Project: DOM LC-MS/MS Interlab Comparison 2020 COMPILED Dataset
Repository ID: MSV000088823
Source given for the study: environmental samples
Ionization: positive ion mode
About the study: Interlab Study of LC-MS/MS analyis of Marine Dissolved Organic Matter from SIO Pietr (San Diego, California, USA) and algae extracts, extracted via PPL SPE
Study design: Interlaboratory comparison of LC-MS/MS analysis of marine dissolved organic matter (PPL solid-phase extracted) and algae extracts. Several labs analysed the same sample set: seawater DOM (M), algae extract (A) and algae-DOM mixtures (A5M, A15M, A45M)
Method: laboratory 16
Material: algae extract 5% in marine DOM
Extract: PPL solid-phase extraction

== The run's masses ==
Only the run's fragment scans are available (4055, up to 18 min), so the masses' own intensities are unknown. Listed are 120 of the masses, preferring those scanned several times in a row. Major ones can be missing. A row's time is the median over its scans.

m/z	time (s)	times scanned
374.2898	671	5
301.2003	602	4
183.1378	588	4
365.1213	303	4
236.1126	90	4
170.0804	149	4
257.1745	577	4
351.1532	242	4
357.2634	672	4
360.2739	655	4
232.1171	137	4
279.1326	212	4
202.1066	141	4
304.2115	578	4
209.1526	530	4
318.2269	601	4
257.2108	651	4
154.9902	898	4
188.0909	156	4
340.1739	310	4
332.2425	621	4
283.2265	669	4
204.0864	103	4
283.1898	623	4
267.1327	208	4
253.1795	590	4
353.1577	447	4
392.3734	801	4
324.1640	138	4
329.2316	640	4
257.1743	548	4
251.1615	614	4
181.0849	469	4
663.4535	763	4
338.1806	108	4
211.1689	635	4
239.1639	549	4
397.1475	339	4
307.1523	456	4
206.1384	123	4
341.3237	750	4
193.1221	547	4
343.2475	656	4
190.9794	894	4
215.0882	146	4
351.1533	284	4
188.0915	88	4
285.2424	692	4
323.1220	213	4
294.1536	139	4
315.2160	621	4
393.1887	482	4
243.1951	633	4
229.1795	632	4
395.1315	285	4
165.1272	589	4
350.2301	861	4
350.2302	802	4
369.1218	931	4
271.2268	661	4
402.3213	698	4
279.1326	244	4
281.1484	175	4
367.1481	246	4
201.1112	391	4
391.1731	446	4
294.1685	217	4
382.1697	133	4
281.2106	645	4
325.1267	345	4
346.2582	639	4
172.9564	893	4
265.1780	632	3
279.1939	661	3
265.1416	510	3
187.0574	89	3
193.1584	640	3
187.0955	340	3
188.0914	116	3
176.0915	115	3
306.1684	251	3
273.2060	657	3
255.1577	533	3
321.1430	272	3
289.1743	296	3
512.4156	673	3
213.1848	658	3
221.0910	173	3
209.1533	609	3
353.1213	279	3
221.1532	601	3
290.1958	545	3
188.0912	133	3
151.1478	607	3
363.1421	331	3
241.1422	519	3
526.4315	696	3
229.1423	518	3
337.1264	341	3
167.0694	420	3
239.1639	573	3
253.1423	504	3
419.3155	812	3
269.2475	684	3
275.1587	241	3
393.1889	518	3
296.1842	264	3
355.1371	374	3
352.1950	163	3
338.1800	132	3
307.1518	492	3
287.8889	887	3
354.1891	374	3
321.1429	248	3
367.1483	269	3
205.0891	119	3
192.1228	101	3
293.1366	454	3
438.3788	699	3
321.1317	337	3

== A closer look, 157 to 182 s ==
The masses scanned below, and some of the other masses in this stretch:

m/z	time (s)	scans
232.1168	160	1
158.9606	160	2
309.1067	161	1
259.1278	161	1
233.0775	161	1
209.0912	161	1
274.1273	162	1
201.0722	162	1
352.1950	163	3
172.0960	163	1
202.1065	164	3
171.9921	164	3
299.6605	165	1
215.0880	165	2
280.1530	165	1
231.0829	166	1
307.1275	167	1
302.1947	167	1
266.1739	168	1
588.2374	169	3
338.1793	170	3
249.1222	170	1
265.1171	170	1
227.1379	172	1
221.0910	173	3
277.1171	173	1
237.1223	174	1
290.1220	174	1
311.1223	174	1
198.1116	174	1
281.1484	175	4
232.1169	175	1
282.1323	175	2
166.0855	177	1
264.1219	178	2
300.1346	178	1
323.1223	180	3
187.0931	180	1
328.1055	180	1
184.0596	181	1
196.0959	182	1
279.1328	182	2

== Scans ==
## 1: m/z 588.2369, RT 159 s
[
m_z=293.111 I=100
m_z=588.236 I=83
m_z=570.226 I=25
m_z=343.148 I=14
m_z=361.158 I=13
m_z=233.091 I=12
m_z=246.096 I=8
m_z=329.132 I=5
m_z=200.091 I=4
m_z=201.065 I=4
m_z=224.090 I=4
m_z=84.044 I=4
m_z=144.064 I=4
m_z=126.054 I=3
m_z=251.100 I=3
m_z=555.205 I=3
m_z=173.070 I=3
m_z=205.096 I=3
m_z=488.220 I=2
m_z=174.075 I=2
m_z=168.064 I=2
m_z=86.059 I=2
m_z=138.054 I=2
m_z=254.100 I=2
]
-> Precursor loses H2O to 570.226. Tentative formulas, best first: C29H38N3O8S+, score 0.23. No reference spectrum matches.

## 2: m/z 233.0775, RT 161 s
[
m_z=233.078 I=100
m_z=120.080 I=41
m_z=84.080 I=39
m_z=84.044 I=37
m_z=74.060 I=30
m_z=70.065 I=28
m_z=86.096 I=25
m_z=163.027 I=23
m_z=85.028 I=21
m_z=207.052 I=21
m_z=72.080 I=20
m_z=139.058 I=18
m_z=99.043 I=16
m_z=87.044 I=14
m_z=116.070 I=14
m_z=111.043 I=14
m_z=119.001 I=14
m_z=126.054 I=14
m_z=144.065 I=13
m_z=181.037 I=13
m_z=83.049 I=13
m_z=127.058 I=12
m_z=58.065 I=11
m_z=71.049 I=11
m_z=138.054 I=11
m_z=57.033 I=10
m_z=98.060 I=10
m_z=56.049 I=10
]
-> By mass alone: 144.065 C6H10NO3+, 116.070 C5H10NO2+, 87.044 C4H7O2+, 86.096 C5H12N+, 85.028 C4H5O2+, 84.080 C5H10N+, 84.044 C4H6NO+, 74.060 C3H8NO+, 72.080 C4H10N+, 70.065 C4H8N+, 58.065 C3H8N+, 57.033 C3H5O+, 56.049 C3H6N+. Commonly read as 86.096 (leucine or isoleucine immonium), 84.080 (lysine or pipecolate immonium), 84.044 (glutamate or glutamine fragment), though other structures fit. Tentative formulas, best first: C8H13N2O6+, score 0.44. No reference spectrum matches.

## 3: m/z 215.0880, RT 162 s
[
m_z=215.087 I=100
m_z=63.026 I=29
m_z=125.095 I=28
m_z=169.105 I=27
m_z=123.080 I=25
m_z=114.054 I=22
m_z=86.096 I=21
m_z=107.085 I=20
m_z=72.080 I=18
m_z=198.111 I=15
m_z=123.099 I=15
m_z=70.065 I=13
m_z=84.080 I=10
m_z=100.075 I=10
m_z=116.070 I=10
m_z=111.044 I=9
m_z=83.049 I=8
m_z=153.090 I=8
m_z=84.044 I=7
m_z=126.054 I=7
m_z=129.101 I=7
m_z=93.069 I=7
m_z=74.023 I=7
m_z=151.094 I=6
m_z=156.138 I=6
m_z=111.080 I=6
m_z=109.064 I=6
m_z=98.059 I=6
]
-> By mass alone: 84.080 C5H10N+, 84.044 C4H6NO+, 72.080 C4H10N+. Commonly read as 84.080 (lysine or pipecolate immonium), 84.044 (glutamate or glutamine fragment), though other structures fit. Formula: undetermined. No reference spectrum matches.

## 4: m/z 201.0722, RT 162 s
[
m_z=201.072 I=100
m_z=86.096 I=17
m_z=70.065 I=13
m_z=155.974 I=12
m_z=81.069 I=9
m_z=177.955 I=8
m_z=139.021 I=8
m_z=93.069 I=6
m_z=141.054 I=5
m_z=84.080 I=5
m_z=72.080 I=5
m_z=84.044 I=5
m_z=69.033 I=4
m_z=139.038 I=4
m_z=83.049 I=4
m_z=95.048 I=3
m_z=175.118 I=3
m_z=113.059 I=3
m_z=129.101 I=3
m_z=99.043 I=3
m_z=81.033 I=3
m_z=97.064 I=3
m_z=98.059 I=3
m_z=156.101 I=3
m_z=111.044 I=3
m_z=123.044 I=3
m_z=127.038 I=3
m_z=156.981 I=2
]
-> By mass alone: 84.044 C4H6NO+. Commonly read as 84.044 (glutamate or glutamine fragment), though other structures fit. Formula: undetermined. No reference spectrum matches.

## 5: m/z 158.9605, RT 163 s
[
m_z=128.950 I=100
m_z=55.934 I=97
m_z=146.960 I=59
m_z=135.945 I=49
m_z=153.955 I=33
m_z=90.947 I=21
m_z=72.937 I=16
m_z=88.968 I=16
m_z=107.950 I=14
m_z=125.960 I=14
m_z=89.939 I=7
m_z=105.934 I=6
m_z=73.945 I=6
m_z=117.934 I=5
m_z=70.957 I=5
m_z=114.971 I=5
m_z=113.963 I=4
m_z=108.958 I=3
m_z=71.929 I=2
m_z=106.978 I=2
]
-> Likely inorganic or metal-containing ion.

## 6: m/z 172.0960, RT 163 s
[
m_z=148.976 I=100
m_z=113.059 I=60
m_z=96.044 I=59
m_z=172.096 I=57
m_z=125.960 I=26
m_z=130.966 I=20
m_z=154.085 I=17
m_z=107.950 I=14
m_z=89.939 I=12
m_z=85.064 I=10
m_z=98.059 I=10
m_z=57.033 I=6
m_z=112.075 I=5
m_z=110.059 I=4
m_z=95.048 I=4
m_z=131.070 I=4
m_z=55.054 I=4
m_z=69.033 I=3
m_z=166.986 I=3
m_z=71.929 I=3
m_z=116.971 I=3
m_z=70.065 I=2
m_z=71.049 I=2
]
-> Tentative composition C8H14NO3+.

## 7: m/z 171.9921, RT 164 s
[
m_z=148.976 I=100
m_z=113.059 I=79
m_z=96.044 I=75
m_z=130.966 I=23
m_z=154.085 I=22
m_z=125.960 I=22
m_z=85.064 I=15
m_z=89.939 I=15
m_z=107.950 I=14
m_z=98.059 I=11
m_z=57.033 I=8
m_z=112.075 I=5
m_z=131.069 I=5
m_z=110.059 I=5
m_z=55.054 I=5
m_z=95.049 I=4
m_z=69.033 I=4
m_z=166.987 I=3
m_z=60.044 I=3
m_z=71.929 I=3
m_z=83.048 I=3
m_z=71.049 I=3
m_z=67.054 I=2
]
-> Likely inorganic or metal-containing ion.

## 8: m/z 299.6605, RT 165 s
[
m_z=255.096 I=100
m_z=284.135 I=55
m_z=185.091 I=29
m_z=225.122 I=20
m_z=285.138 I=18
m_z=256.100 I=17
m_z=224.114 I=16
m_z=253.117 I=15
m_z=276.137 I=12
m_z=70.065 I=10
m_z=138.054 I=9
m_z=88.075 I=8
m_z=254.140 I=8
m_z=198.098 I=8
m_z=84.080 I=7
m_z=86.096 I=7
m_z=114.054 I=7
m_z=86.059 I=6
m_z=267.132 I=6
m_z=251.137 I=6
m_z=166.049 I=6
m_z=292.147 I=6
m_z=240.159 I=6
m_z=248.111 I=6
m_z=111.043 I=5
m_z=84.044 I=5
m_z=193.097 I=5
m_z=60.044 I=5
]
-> By mass alone: 88.075 C4H10NO+, 86.096 C5H12N+, 86.059 C4H8NO+, 84.080 C5H10N+, 84.044 C4H6NO+, 70.065 C4H8N+, 60.044 C2H6NO+. Formula: undetermined. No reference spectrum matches.

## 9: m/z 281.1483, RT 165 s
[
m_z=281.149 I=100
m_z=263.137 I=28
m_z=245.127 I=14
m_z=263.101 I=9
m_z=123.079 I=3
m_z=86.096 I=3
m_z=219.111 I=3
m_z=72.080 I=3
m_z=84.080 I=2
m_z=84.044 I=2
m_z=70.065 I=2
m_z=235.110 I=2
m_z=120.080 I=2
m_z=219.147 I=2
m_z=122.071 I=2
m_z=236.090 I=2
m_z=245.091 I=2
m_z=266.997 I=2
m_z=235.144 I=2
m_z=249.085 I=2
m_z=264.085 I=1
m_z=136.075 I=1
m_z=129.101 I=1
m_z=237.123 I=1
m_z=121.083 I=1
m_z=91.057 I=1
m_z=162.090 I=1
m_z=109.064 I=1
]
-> Tentative composition C14H21N2O4+.
Assigned peaks:
  m/z 281.149 precursor
  m/z 263.137 C14H19N2O3+ (loss of H2O)
  m/z 245.127 C14H17N2O2+ (loss of 2 H2O)
  m/z 237.123 C12H17N2O3+ (loss of C2H4O)
  m/z 236.090 C12H14NO4+ (loss of C2H7N)
  m/z 235.144 C13H19N2O2+ (loss of CH2O2)
  m/z 219.147 C13H19N2O+ (loss of CH2O3)
  m/z 219.111 C12H15N2O2+ (loss of C2H6O2)
  m/z 162.090 C10H12NO+
  m/z 136.075 C8H10NO+
  m/z 129.101 C6H13N2O+
  m/z 120.080 C8H10N+
  m/z 109.064 C7H9O+
  m/z 86.096 C5H12N+
  m/z 84.080 C5H10N+
  m/z 84.044 C4H6NO+
  m/z 72.080 C4H10N+
  m/z 70.065 C4H8N+

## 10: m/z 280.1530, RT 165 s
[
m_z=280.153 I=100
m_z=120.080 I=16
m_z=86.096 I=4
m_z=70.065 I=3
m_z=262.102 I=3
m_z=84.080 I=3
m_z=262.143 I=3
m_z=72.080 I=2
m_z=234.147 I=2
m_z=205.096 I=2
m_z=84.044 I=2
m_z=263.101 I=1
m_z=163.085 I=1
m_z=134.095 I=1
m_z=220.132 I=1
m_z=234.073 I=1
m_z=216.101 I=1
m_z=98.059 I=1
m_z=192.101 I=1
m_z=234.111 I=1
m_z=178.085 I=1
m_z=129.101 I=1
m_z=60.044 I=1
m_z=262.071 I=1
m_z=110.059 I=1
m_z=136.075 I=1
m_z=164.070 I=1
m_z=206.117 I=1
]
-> Tentative composition C15H22NO4+.
Assigned peaks:
  m/z 280.153 precursor
  m/z 262.143 C15H20NO3+ (loss of H2O)
  m/z 234.147 C14H20NO2+ (loss of CH2O2)
  m/z 234.111 C13H16NO3+ (loss of C2H6O)
  m/z 220.132 C13H18NO2+ (loss of C2H4O2)
  m/z 216.101 C13H14NO2+
  m/z 206.117 C12H16NO2+ (loss of C3H6O2)
  m/z 192.101 C11H14NO2+ (loss of C4H8O2)
  m/z 178.085 C10H12NO2+
  m/z 164.070 C9H10NO2+
  m/z 136.075 C8H10NO+
  m/z 134.095 C9H12N+
  m/z 120.080 C8H10N+
  m/z 110.059 C6H8NO+
  m/z 98.059 C5H8NO+
  m/z 86.096 C5H12N+
  m/z 84.080 C5H10N+
  m/z 84.044 C4H6NO+
  m/z 72.080 C4H10N+
  m/z 70.065 C4H8N+
  m/z 60.044 C2H6NO+

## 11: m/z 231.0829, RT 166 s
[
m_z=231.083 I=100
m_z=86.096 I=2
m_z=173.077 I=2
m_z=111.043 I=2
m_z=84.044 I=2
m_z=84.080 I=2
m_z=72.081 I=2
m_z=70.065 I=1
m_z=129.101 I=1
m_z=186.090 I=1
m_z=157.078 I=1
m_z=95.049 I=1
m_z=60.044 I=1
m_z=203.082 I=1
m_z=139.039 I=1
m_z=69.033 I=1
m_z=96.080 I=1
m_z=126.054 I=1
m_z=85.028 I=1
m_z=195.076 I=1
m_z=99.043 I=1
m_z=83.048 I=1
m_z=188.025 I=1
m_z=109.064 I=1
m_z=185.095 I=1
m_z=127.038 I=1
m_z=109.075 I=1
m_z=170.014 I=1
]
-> By mass alone: 109.075 C6H9N2+, 96.080 C6H10N+, 84.080 C5H10N+, 84.044 C4H6NO+. Commonly read as 84.080 (lysine or pipecolate immonium), 84.044 (glutamate or glutamine fragment), though other structures fit. Formula: undetermined. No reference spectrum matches.

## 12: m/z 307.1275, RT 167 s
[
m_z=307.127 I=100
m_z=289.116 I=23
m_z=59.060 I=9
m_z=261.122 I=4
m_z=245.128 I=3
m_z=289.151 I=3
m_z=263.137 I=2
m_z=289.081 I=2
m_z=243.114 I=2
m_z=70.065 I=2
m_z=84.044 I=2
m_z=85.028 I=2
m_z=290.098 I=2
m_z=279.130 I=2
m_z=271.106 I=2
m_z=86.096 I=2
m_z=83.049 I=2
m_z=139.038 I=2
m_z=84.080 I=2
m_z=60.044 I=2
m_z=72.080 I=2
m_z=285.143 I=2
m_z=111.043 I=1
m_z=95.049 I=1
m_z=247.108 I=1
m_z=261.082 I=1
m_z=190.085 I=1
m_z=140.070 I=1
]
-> Tentative composition C15H19N2O5+. A better scan would help confirm this.
Assigned peaks:
  m/z 307.127 precursor
  m/z 289.116 C15H17N2O4+ (loss of H2O)
  m/z 271.106 C15H15N2O3+ (loss of 2 H2O)
  m/z 263.137 C14H19N2O3+ (loss of CO2)
  m/z 261.122 C14H17N2O3+ (loss of CH2O2)
  m/z 247.108 C13H15N2O3+ (loss of C2H4O2)
  m/z 245.128 C14H17N2O2+ (loss of CH2O3)
  m/z 243.114 C14H15N2O2+ (loss of CH2O2 + H2O)
  m/z 190.085 C11H12NO2+
  m/z 140.070 C7H10NO2+
  m/z 139.038 C7H7O3+
  m/z 111.043 C6H7O2+
  m/z 95.049 C6H7O+
  m/z 86.096 C5H12N+
  m/z 85.028 C4H5O2+
  m/z 84.080 C5H10N+
  m/z 84.044 C4H6NO+
  m/z 83.049 C5H7O+
  m/z 72.080 C4H10N+
  m/z 70.065 C4H8N+
  m/z 60.044 C2H6NO+
  m/z 59.060 C2H7N2+

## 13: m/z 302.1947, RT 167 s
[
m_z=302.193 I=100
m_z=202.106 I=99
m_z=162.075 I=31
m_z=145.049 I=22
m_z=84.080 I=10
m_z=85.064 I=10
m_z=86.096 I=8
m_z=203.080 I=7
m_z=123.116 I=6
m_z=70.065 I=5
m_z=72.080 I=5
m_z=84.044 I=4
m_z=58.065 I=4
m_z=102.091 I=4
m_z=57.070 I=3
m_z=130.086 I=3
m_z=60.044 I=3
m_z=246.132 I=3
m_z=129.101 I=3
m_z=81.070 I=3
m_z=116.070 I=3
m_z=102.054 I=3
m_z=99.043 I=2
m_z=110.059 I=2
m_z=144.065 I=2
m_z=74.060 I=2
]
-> [M+H]+ of C15H27NO5; a weak lead is CC1(C)CC(O)CC(C)(C)N1CCOC(=O)CCC(=O)O or something close to it.
Assigned peaks:
  m/z 302.193 precursor
  m/z 202.106 C9H16NO4+
  m/z 162.075 C6H12NO4+
  m/z 145.049 C6H9O4+
  m/z 123.116 C9H15+
  m/z 86.096 C5H12N+
  m/z 85.064 C5H9O+
  m/z 84.080 C5H10N+
  m/z 84.044 C4H6NO+
  m/z 72.080 C4H10N+
  m/z 70.065 C4H8N+
  m/z 58.065 C3H8N+
Ranked candidates for C15H27NO5 [M+H]+:
  CC1(C)CC(O)CC(C)(C)N1CCOC(=O)CCC(=O)O: 41%
  something else: 59%

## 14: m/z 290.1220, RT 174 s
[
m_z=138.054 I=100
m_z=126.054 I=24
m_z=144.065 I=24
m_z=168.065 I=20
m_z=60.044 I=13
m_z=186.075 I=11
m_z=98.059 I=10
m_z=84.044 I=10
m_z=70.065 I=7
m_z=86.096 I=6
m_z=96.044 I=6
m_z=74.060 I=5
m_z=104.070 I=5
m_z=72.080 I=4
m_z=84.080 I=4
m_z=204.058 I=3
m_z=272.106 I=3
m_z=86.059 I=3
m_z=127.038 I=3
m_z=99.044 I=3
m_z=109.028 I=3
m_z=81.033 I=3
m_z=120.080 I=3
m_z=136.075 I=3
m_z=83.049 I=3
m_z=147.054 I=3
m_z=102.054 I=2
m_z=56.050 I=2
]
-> Tentative composition C12H20NO7+. A better scan would help confirm this.
Assigned peaks:
  m/z 186.075 C8H12NO4+
  m/z 168.065 C8H10NO3+
  m/z 144.065 C6H10NO3+
  m/z 138.054 C7H8NO2+
  m/z 126.054 C6H8NO2+
  m/z 104.070 C4H10NO2+
  m/z 98.059 C5H8NO+
  m/z 96.044 C5H6NO+
  m/z 86.096 C5H12N+
  m/z 84.044 C4H6NO+
  m/z 74.060 C3H8NO+
  m/z 72.080 C4H10N+
  m/z 70.065 C4H8N+
  m/z 60.044 C2H6NO+
Ranked candidates for C12H19NO7 [M+H]+:
  C=C(C)C(=O)OC1OC(CO)C(O)C(O)C1NC(C)=O: 10%
  CC(=O)N(C(=O)C1CC1)C1C(O)OC(CO)C(O)C1O (in silico): 3%
  something else: 87%

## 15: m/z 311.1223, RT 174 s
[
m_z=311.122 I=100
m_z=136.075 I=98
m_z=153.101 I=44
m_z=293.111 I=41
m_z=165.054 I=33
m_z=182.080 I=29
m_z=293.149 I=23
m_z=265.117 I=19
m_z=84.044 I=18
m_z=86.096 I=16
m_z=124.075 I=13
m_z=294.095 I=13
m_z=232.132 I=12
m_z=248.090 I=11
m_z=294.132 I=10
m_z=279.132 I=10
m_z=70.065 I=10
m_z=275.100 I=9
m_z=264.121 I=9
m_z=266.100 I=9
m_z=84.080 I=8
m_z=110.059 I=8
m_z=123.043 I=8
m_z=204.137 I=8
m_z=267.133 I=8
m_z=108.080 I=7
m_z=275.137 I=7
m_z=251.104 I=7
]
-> [M+H]+ of C14H18N2O6; probably Glutamyltyrosine, NC(CCC(=O)NC(Cc1ccc(O)cc1)C(=O)O)C(=O)O or a near isomer. Class: Carboxylic acids and derivatives.
Assigned peaks:
  m/z 311.122 precursor
  m/z 294.095 C14H16NO6+ (loss of NH3)
  m/z 293.111 C14H17N2O5+ (loss of H2O)
  m/z 267.133 C13H19N2O4+ (loss of CO2)
  m/z 266.100 C13H16NO5+ (loss of CH3NO)
  m/z 265.117 C13H17N2O4+ (loss of CH2O2)
  m/z 248.090 C13H14NO4+ (loss of CH5NO2)
  m/z 204.137 C13H18NO+
  m/z 182.080 C9H12NO3+
  m/z 165.054 C9H9O3+
  m/z 153.101 C8H13N2O+
  m/z 136.075 C8H10NO+
  m/z 124.075 C7H10NO+
  m/z 123.043 C7H7O2+
  m/z 110.059 C6H8NO+
  m/z 108.080 C7H10N+
  m/z 86.096 C5H12N+
  m/z 84.080 C5H10N+
  m/z 84.044 C4H6NO+
  m/z 70.065 C4H8N+
Ranked candidates for C14H18N2O6 [M+H]+:
  Glutamyltyrosine, NC(CCC(=O)NC(Cc1ccc(O)cc1)C(=O)O)C(=O)O: 8%
  NC(=O)CCC(NC(Cc1ccc(O)cc1)C(=O)O)C(=O)O: 8%
  something else: 84%

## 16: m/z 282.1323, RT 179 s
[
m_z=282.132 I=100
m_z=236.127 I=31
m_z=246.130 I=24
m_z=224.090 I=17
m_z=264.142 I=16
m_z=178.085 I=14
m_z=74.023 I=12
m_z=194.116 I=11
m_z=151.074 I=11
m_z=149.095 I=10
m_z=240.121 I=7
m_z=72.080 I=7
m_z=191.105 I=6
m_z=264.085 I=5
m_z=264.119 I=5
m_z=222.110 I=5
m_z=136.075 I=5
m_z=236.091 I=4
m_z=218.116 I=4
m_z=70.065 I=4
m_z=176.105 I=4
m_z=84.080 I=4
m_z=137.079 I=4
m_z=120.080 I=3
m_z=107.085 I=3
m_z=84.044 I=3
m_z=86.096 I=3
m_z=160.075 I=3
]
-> Likely formula C14H19NO5 ([M+H]+, ion C14H20NO5+).
Assigned peaks:
  m/z 282.132 precursor
  m/z 240.121 C12H18NO4+ (loss of C2H2O)
  m/z 236.127 C13H18NO3+ (loss of CH2O2)
  m/z 236.091 C12H14NO4+ (loss of C2H6O)
  m/z 224.090 C11H14NO4+ (loss of C3H6O)
  m/z 222.110 C12H16NO3+ (loss of C2H4O2)
  m/z 218.116 C13H16NO2+ (loss of CH2O2 + H2O)
  m/z 194.116 C11H16NO2+ (loss of C3H4O3)
  m/z 191.105 C12H15O2+ (loss of C2H5NO3)
  m/z 178.085 C10H12NO2+
  m/z 176.105 C11H14NO+
  m/z 160.075 C10H10NO+
  m/z 151.074 C9H11O2+
  m/z 149.095 C10H13O+
  m/z 136.075 C8H10NO+
  m/z 120.080 C8H10N+
  m/z 107.085 C8H11+
  m/z 86.096 C5H12N+
  m/z 84.080 C5H10N+
  m/z 84.044 C4H6NO+
  m/z 74.023 C2H4NO2+
  m/z 72.080 C4H10N+
  m/z 70.065 C4H8N+

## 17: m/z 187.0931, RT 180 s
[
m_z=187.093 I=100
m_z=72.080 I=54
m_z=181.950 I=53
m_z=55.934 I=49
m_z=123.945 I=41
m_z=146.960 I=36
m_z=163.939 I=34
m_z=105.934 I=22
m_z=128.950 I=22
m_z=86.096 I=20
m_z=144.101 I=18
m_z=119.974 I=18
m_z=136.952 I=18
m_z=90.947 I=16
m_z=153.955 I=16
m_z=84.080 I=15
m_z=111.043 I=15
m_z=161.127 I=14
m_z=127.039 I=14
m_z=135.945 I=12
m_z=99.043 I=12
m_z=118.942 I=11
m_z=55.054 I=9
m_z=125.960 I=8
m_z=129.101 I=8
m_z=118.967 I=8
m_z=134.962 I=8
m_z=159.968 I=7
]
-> By mass alone: 84.080 C5H10N+. Commonly read as 84.080 (lysine or pipecolate immonium), though other structures fit. Formula: undetermined. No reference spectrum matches.

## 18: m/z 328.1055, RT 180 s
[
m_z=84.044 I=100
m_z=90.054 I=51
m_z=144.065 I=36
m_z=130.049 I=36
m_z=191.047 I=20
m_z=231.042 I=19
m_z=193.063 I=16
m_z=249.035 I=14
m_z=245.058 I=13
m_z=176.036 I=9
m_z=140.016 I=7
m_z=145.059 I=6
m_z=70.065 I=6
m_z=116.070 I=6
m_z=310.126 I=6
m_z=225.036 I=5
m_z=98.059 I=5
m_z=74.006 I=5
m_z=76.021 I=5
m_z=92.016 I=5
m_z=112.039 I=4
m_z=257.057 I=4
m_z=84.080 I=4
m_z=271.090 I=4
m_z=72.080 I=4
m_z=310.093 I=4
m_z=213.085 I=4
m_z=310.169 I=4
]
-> By mass alone: 144.065 C6H10NO3+, 130.049 C5H8NO3+, 116.070 C5H10NO2+, 90.054 C3H8NO2+, 84.044 C4H6NO+, 70.065 C4H8N+. Commonly read as 84.044 (glutamate or glutamine fragment), though other structures fit. Formula: undetermined. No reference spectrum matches.

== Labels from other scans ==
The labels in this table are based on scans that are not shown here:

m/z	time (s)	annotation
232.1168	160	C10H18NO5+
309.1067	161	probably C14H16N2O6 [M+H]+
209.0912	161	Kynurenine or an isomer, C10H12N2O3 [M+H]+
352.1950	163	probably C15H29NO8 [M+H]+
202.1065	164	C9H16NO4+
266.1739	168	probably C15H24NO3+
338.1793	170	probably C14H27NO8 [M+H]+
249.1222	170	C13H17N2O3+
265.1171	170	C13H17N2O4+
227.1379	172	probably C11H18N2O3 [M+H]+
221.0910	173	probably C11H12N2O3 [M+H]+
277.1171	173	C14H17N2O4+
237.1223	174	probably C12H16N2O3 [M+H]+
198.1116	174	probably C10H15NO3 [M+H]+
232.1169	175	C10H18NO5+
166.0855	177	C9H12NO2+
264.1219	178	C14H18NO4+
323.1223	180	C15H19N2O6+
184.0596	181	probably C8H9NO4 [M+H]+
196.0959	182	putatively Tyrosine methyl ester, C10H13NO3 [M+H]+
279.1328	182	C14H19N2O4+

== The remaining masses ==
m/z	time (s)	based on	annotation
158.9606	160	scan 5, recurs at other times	probably an inorganic or metal-containing ion (perhaps background, or a peak's tail)
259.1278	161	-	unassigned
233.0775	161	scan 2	unassigned
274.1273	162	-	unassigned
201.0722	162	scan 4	unassigned
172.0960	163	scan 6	tentatively C8H14NO3+
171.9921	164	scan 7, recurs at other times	probably an inorganic or metal-containing ion (perhaps background, or a peak's tail)
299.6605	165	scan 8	unassigned
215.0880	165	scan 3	unassigned
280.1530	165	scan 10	tentatively C15H22NO4+
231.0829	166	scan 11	unassigned
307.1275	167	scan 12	tentatively C15H19N2O5+
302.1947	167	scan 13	tentatively CC1(C)CC(O)CC(C)(C)N1CCOC(=O)CCC(=O)O or an isomer, C15H27NO5 [M+H]+, usually a lab contaminant
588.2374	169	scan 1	unassigned
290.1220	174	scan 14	tentatively C12H20NO7+
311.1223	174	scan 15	likely Glutamyltyrosine or an isomer, C14H18N2O6 [M+H]+
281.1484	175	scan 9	tentatively C14H21N2O4+
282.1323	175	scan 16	probably C14H19NO5 [M+H]+
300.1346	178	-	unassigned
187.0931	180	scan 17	unassigned
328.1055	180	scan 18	unassigned